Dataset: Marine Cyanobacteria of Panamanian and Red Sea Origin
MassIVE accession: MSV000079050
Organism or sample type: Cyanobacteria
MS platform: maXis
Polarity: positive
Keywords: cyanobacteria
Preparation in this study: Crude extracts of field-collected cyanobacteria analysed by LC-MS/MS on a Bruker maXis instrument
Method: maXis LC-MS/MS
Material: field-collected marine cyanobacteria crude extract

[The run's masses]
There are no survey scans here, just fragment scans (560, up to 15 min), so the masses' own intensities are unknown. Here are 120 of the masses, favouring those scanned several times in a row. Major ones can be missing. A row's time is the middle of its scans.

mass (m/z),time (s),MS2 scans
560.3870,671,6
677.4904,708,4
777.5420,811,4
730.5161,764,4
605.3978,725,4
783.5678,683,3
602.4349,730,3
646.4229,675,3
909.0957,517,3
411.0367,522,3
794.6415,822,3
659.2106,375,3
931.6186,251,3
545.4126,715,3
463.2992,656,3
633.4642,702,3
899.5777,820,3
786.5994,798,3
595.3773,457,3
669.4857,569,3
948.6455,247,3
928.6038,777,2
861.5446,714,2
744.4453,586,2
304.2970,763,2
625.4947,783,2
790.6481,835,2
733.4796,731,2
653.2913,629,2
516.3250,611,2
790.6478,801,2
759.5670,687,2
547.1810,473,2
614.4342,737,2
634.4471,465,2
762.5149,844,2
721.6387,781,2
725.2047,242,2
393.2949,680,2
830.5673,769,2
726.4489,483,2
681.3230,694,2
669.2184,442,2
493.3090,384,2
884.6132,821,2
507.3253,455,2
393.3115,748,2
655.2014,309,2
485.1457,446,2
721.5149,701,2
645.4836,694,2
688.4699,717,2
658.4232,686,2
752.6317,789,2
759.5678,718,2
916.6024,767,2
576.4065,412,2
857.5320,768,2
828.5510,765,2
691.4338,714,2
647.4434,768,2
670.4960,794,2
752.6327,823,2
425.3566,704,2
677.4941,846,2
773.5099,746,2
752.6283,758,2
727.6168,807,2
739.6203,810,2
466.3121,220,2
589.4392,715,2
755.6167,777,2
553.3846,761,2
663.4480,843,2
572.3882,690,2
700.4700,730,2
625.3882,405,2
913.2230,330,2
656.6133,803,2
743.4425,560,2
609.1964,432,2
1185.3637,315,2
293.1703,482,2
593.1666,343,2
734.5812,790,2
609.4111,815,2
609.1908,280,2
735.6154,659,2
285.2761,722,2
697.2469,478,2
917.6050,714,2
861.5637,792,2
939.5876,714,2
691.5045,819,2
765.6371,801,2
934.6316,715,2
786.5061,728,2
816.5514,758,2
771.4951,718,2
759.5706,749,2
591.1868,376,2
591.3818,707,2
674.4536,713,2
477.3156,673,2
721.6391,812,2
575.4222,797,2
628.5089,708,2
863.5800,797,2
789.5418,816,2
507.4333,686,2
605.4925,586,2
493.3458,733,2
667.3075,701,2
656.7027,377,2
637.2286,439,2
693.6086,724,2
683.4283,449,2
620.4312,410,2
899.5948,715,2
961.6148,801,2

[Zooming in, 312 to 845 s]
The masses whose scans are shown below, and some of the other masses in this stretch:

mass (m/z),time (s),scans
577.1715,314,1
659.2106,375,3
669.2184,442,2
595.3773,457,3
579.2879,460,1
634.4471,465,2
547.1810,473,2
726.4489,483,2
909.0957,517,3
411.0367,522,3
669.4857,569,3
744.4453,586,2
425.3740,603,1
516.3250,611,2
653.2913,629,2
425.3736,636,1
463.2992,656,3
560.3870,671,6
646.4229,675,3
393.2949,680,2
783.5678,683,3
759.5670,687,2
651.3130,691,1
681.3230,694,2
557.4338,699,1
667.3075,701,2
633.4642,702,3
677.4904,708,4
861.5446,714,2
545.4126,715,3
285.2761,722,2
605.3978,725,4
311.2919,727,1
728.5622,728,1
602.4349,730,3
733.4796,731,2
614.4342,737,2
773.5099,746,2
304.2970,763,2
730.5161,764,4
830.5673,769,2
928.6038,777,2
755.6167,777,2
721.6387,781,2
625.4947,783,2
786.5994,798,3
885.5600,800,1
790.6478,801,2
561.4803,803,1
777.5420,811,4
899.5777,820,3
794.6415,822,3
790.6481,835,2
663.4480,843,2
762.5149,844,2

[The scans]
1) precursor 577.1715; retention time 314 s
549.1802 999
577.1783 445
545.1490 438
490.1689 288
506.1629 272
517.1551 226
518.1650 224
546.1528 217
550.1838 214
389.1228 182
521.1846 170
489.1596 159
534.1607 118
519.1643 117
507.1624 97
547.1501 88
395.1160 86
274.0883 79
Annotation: Tentative composition C37H25N2O5+. Confidence 0.52.
Assigned peaks:
274.0883: C18H12NO2+
395.1160: C28H15N2O+
489.1596: C34H21N2O2+
507.1624: C35H23O4+
517.1551: C35H21N2O3+
521.1846: C35H25N2O3+
545.1490: C36H21N2O4+
549.1802: C36H25N2O4+
577.1783: C37H25N2O5+ precursor

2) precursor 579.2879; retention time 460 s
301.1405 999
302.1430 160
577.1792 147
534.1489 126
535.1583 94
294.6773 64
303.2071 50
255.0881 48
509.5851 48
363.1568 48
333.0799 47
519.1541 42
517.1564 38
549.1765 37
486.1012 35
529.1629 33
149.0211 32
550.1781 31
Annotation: Tentative composition C32H44NaO8+. This scan alone may not settle the call. Confidence 0.76.
Assigned peaks:
255.0881: C12H15O6+

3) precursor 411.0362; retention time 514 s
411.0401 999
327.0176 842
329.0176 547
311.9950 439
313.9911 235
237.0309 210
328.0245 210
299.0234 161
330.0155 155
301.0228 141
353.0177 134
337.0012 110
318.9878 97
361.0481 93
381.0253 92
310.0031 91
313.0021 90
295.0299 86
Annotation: Reads as iron adduct ion (FeC16H19O9+). Confidence 0.85.

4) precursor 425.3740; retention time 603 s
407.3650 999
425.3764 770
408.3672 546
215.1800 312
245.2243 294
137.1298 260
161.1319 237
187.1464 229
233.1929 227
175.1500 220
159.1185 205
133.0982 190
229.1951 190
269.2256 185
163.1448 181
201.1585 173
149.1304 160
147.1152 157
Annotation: Tentative composition C30H49O+. Confidence 0.87.
Assigned peaks:
147.1152: C11H15+
159.1185: C12H15+
161.1319: C12H17+
175.1500: C13H19+
187.1464: C14H19+
215.1800: C16H23+
229.1951: C17H25+
245.2243: C18H29+
269.2256: C20H29+
407.3650: C30H47+
425.3764: C30H49O+ precursor

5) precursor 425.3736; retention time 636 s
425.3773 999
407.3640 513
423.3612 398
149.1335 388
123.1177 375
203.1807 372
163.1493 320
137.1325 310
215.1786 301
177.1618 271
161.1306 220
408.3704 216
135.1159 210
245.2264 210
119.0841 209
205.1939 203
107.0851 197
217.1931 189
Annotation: Tentative composition C30H49O+. Confidence 0.89.
Assigned peaks:
107.0851: C8H11+
119.0841: C9H11+
123.1177: C9H15+
135.1159: C10H15+
137.1325: C10H17+
149.1335: C11H17+
163.1493: C12H19+
177.1618: C13H21+
203.1807: C15H23+
205.1939: C15H25+
215.1786: C16H23+
217.1931: C16H25+
245.2264: C18H29+
407.3640: C30H47+
425.3773: C30H49O+ precursor

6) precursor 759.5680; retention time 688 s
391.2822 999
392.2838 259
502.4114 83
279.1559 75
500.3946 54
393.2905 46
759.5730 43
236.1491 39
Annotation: Tentative composition C44H80NaO8+. Confidence 0.78.

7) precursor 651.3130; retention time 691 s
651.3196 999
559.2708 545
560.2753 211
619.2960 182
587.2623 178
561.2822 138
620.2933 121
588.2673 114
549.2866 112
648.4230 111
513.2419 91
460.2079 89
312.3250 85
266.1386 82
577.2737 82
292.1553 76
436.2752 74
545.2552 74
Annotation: Tentative composition C38H43N4O6+. This scan alone may not settle the call. Confidence 0.66.
Assigned peaks:
266.1386: C14H20NO4+
292.1553: C16H22NO4+
436.2752: C30H34N3+
545.2552: C34H33N4O3+
549.2866: C34H37N4O3+
559.2708: C35H35N4O3+
561.2822: C35H37N4O3+
577.2737: C36H37N2O5+
587.2623: C36H35N4O4+
619.2960: C37H39N4O5+
651.3196: C38H43N4O6+ precursor

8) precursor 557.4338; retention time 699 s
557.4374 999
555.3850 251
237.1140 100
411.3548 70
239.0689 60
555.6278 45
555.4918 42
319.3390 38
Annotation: Tentative composition C30H62NaO7+. Another ion of the same compound would help confirm this.

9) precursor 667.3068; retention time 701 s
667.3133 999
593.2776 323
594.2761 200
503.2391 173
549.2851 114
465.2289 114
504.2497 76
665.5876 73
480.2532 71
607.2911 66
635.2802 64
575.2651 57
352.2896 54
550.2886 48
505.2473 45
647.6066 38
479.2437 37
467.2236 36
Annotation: Ion C38H43N4O7+, likely [M+H]+ of C38H42N4O7; structure open. Confidence 0.83.
Assigned peaks:
575.2651: C35H35N4O4+
593.2776: C35H37N4O5+
607.2911: C36H39N4O5+
667.3133: C38H43N4O7+ precursor
Candidates for C38H42N4O7 [M+H]+, with the chance of each:
0.22 COC(=O)CCC1=C(C)c2cc3[nH]c(cc4nc(cc5[nH]c(cc1n2)c(C)c5CCC(=O)OC)C(CCC(=O)OC)=C4C)c(C)c3C(C)=O
0.05 C=Cc1c2[nH]c(c1C)C=C1N=C(C(=C(O)C(=O)OC)C3=NC(=CC4=NC(=C2)C(C)=C4CC)C(C)=C3C(=O)OC)C(CCC(=O)OCC)C1C
0.04 CCC1=C(C)C2=NC1=CC1=C(C)C3=C(O)C(C)(C(=O)OC)C(=C4NC(=CC5=NC(=C2)C(CC(=O)OC)=C5C)C(C)C4CCC(=O)OC)C3=N1
0.69 something else

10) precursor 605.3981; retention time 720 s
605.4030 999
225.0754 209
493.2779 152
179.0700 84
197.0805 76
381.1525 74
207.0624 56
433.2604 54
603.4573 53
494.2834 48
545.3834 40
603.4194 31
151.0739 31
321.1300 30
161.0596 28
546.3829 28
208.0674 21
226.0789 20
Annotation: Ion C33H58NaO8+, likely [M+Na]+ of C33H58O8; structure open. Confidence 0.77.
Assigned peaks:
161.0596: C10H9O2+
207.0624: C9H12NaO4+
381.1525: C17H26NaO8+
433.2604: C23H38NaO6+
493.2779: C25H42NaO8+
605.4030: C33H58NaO8+ precursor

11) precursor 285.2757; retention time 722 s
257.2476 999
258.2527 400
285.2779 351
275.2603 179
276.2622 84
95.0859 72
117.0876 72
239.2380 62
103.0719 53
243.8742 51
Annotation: Likely ethyl hexadecanoate, CCCCCCCCCCCCCCCC(=O)OCC or a close isomer (C18H36O2, [M+H]+). Confidence 0.73. Class: Fatty Acyls.
Assigned peaks:
95.0859: C7H11+
239.2380: C16H31O+
257.2476: C16H33O2+
285.2779: C18H37O2+ precursor

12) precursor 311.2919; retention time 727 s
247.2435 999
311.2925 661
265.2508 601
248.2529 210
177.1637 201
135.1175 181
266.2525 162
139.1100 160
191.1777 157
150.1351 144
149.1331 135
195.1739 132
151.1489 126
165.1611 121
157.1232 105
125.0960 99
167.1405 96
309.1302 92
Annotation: Tentatively the lipid FA 18:1 ethyl ester (C20H38O2, [M+H]+). Confidence 0.56.
Assigned peaks:
125.0960: C8H13O+
135.1175: C10H15+
139.1100: C9H15O+
149.1331: C11H17+
151.1489: C11H19+
157.1232: C9H17O2+
195.1739: C13H23O+
247.2435: C18H31+
265.2508: C18H33O+
311.2925: C20H39O2+ precursor

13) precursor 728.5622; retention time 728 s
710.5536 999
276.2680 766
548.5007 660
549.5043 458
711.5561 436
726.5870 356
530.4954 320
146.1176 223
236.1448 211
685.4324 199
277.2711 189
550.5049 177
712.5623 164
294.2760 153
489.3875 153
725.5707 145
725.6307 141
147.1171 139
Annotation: Ion C41H78NO9+, likely [M+H-H2O]+ of C41H79NO10; structure open. Confidence 0.74.
Assigned peaks:
146.1176: C7H16NO2+
147.1171: C11H15+
236.1448: C17H18N+
276.2680: C19H34N+
294.2760: C19H36NO+
530.4954: C35H64NO2+
548.5007: C35H66NO3+
549.5043: C39H65O+
710.5536: C41H76NO8+

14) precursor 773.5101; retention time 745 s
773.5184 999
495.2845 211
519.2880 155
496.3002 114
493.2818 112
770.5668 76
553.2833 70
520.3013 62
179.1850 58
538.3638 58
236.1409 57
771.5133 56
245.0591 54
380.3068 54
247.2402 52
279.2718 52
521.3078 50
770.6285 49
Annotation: Reads as siloxane background ion. This scan alone may not settle the call. Confidence 0.83.

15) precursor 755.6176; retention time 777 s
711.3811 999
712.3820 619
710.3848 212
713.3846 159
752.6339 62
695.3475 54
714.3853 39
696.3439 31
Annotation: Tentative composition C43H83N2O8+. Another ion of the same compound would help confirm this. Some main peaks are unassigned, so the spectrum may be mixed.

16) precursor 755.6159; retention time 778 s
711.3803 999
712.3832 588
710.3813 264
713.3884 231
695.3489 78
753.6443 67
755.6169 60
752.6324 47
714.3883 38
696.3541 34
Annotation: Tentative composition C43H83N2O8+. Another ion of the same compound would help confirm this. Some main peaks are unassigned, so the spectrum may be mixed.

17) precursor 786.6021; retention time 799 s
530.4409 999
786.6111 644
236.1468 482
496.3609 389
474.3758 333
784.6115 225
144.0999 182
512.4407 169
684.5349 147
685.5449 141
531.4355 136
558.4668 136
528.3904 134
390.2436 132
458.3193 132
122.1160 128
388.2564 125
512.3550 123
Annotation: Tentative composition C44H85NO8P+.

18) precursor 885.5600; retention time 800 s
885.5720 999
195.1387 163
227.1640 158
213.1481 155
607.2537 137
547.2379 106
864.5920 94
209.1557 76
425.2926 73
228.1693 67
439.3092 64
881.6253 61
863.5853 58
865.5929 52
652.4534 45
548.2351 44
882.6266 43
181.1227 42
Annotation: Tentative composition C55H73N4O6+. This scan alone may not settle the call. Confidence 0.72.
Assigned peaks:
181.1227: C11H17O2+
195.1387: C12H19O2+
209.1557: C13H21O2+
213.1481: C12H21O3+
227.1640: C13H23O3+
547.2379: C33H31N4O4+
607.2537: C35H35N4O6+
Candidates for C55H72N4O6 [M+H]+, with the chance of each:
0.27 C=CC1=C(C)C2=NC1=CC1=NC(=C(CC)C1=CO)C=c1[nH]c3c(c1C)C(=O)C(C(=O)OC)C=3C1=NC(=C2)C(C)C1CCC(=O)OCC=C(C)CCCC(C)CCCC(C)CCCC(C)C
0.05 C=CC1=C(C)C2=NC1=CC1=NC(=CC3=NC4=C(C5=NC(=C2)C(C)C5CCC(=O)OCC=C(C)CCCC(C)CCCC(C)CCCC(C)C)C(O)(C(=O)OC)C(=O)C4=C3C)C(CC)=C1C
0.68 something else

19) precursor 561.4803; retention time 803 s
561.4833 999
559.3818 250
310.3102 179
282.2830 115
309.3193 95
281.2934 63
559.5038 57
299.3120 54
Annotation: Tentative composition C34H66NaO4+. Another ion of the same compound would help confirm this.

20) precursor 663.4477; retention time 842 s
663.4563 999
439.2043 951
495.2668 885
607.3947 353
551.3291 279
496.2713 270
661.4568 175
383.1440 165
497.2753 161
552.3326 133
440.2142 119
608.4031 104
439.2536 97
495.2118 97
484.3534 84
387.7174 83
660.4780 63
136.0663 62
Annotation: Likely Tris(2,4-di-tert-butylphenyl)phosphate, CC(C)(C)c1ccc(OP(=O)(Oc2ccc(C(C)(C)C)cc2C(C)(C)C)Oc2ccc(C(C)(C)C)cc2C(C)(C)C)c(C(C)(C)C)c1 (C42H63O4P, [M+H]+). Confidence 0.80. Class: Organic phosphoric acids and derivatives.
Assigned peaks:
383.1440: C22H24O4P+
439.2043: C26H32O4P+
495.2668: C30H40O4P+
551.3291: C34H48O4P+
607.3947: C38H56O4P+
663.4563: C42H64O4P+ precursor
Candidates for C42H63O4P [M+H]+, with the chance of each:
0.80 Tris(2,4-di-tert-butylphenyl)phosphate, CC(C)(C)c1ccc(OP(=O)(Oc2ccc(C(C)(C)C)cc2C(C)(C)C)Oc2ccc(C(C)(C)C)cc2C(C)(C)C)c(C(C)(C)C)c1
0.20 something else

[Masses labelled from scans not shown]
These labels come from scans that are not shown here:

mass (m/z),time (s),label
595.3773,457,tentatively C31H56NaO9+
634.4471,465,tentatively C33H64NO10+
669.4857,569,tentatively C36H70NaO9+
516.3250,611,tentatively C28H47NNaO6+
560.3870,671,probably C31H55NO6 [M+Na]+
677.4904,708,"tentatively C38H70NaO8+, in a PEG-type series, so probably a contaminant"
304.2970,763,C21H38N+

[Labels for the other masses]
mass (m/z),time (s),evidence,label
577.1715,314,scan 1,tentatively C37H25N2O5+
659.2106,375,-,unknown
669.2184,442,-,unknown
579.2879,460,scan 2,tentatively C32H44NaO8+
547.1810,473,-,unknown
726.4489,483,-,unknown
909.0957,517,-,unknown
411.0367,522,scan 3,probably an iron adduct ion
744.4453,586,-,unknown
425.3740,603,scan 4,tentatively C30H49O+
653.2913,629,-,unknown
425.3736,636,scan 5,tentatively C30H49O+
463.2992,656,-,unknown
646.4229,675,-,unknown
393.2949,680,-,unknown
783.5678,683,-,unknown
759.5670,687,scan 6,tentatively C44H80NaO8+
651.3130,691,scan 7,tentatively C38H43N4O6+
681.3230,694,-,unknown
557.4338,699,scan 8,"tentatively C30H62NaO7+, in a PEG-type series, so probably a contaminant"
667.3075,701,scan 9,probably C38H42N4O7 [M+H]+
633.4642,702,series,"likely an ethoxylated polymer, in a series 44.026 Da apart in neutral mass"
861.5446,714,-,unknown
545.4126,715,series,"likely an ethoxylated polymer, in a series 44.026 Da apart in neutral mass"
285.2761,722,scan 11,"likely ethyl hexadecanoate or an isomer, C18H36O2 [M+H]+"
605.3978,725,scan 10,probably C33H58O8 [M+Na]+
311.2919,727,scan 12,"tentatively FA 18:1 ethyl ester, C20H38O2 [M+H]+"
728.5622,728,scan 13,probably C41H79NO10 [M+H-H2O]+
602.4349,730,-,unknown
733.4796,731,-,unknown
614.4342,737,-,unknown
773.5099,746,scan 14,probably a siloxane background ion
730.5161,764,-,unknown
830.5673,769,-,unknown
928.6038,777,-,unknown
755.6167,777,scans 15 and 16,tentatively C43H83N2O8+ (the spectrum may be mixed)
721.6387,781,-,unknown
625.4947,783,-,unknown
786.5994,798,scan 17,tentatively C44H85NO8P+
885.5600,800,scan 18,tentatively C55H73N4O6+
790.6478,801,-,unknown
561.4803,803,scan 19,tentatively C34H66NaO4+
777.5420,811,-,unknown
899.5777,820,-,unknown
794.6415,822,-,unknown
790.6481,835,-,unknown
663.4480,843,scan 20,"likely Tris(2,4-di-tert-butylphenyl)phosphate, C42H63O4P [M+H]+, usually a lab contaminant"
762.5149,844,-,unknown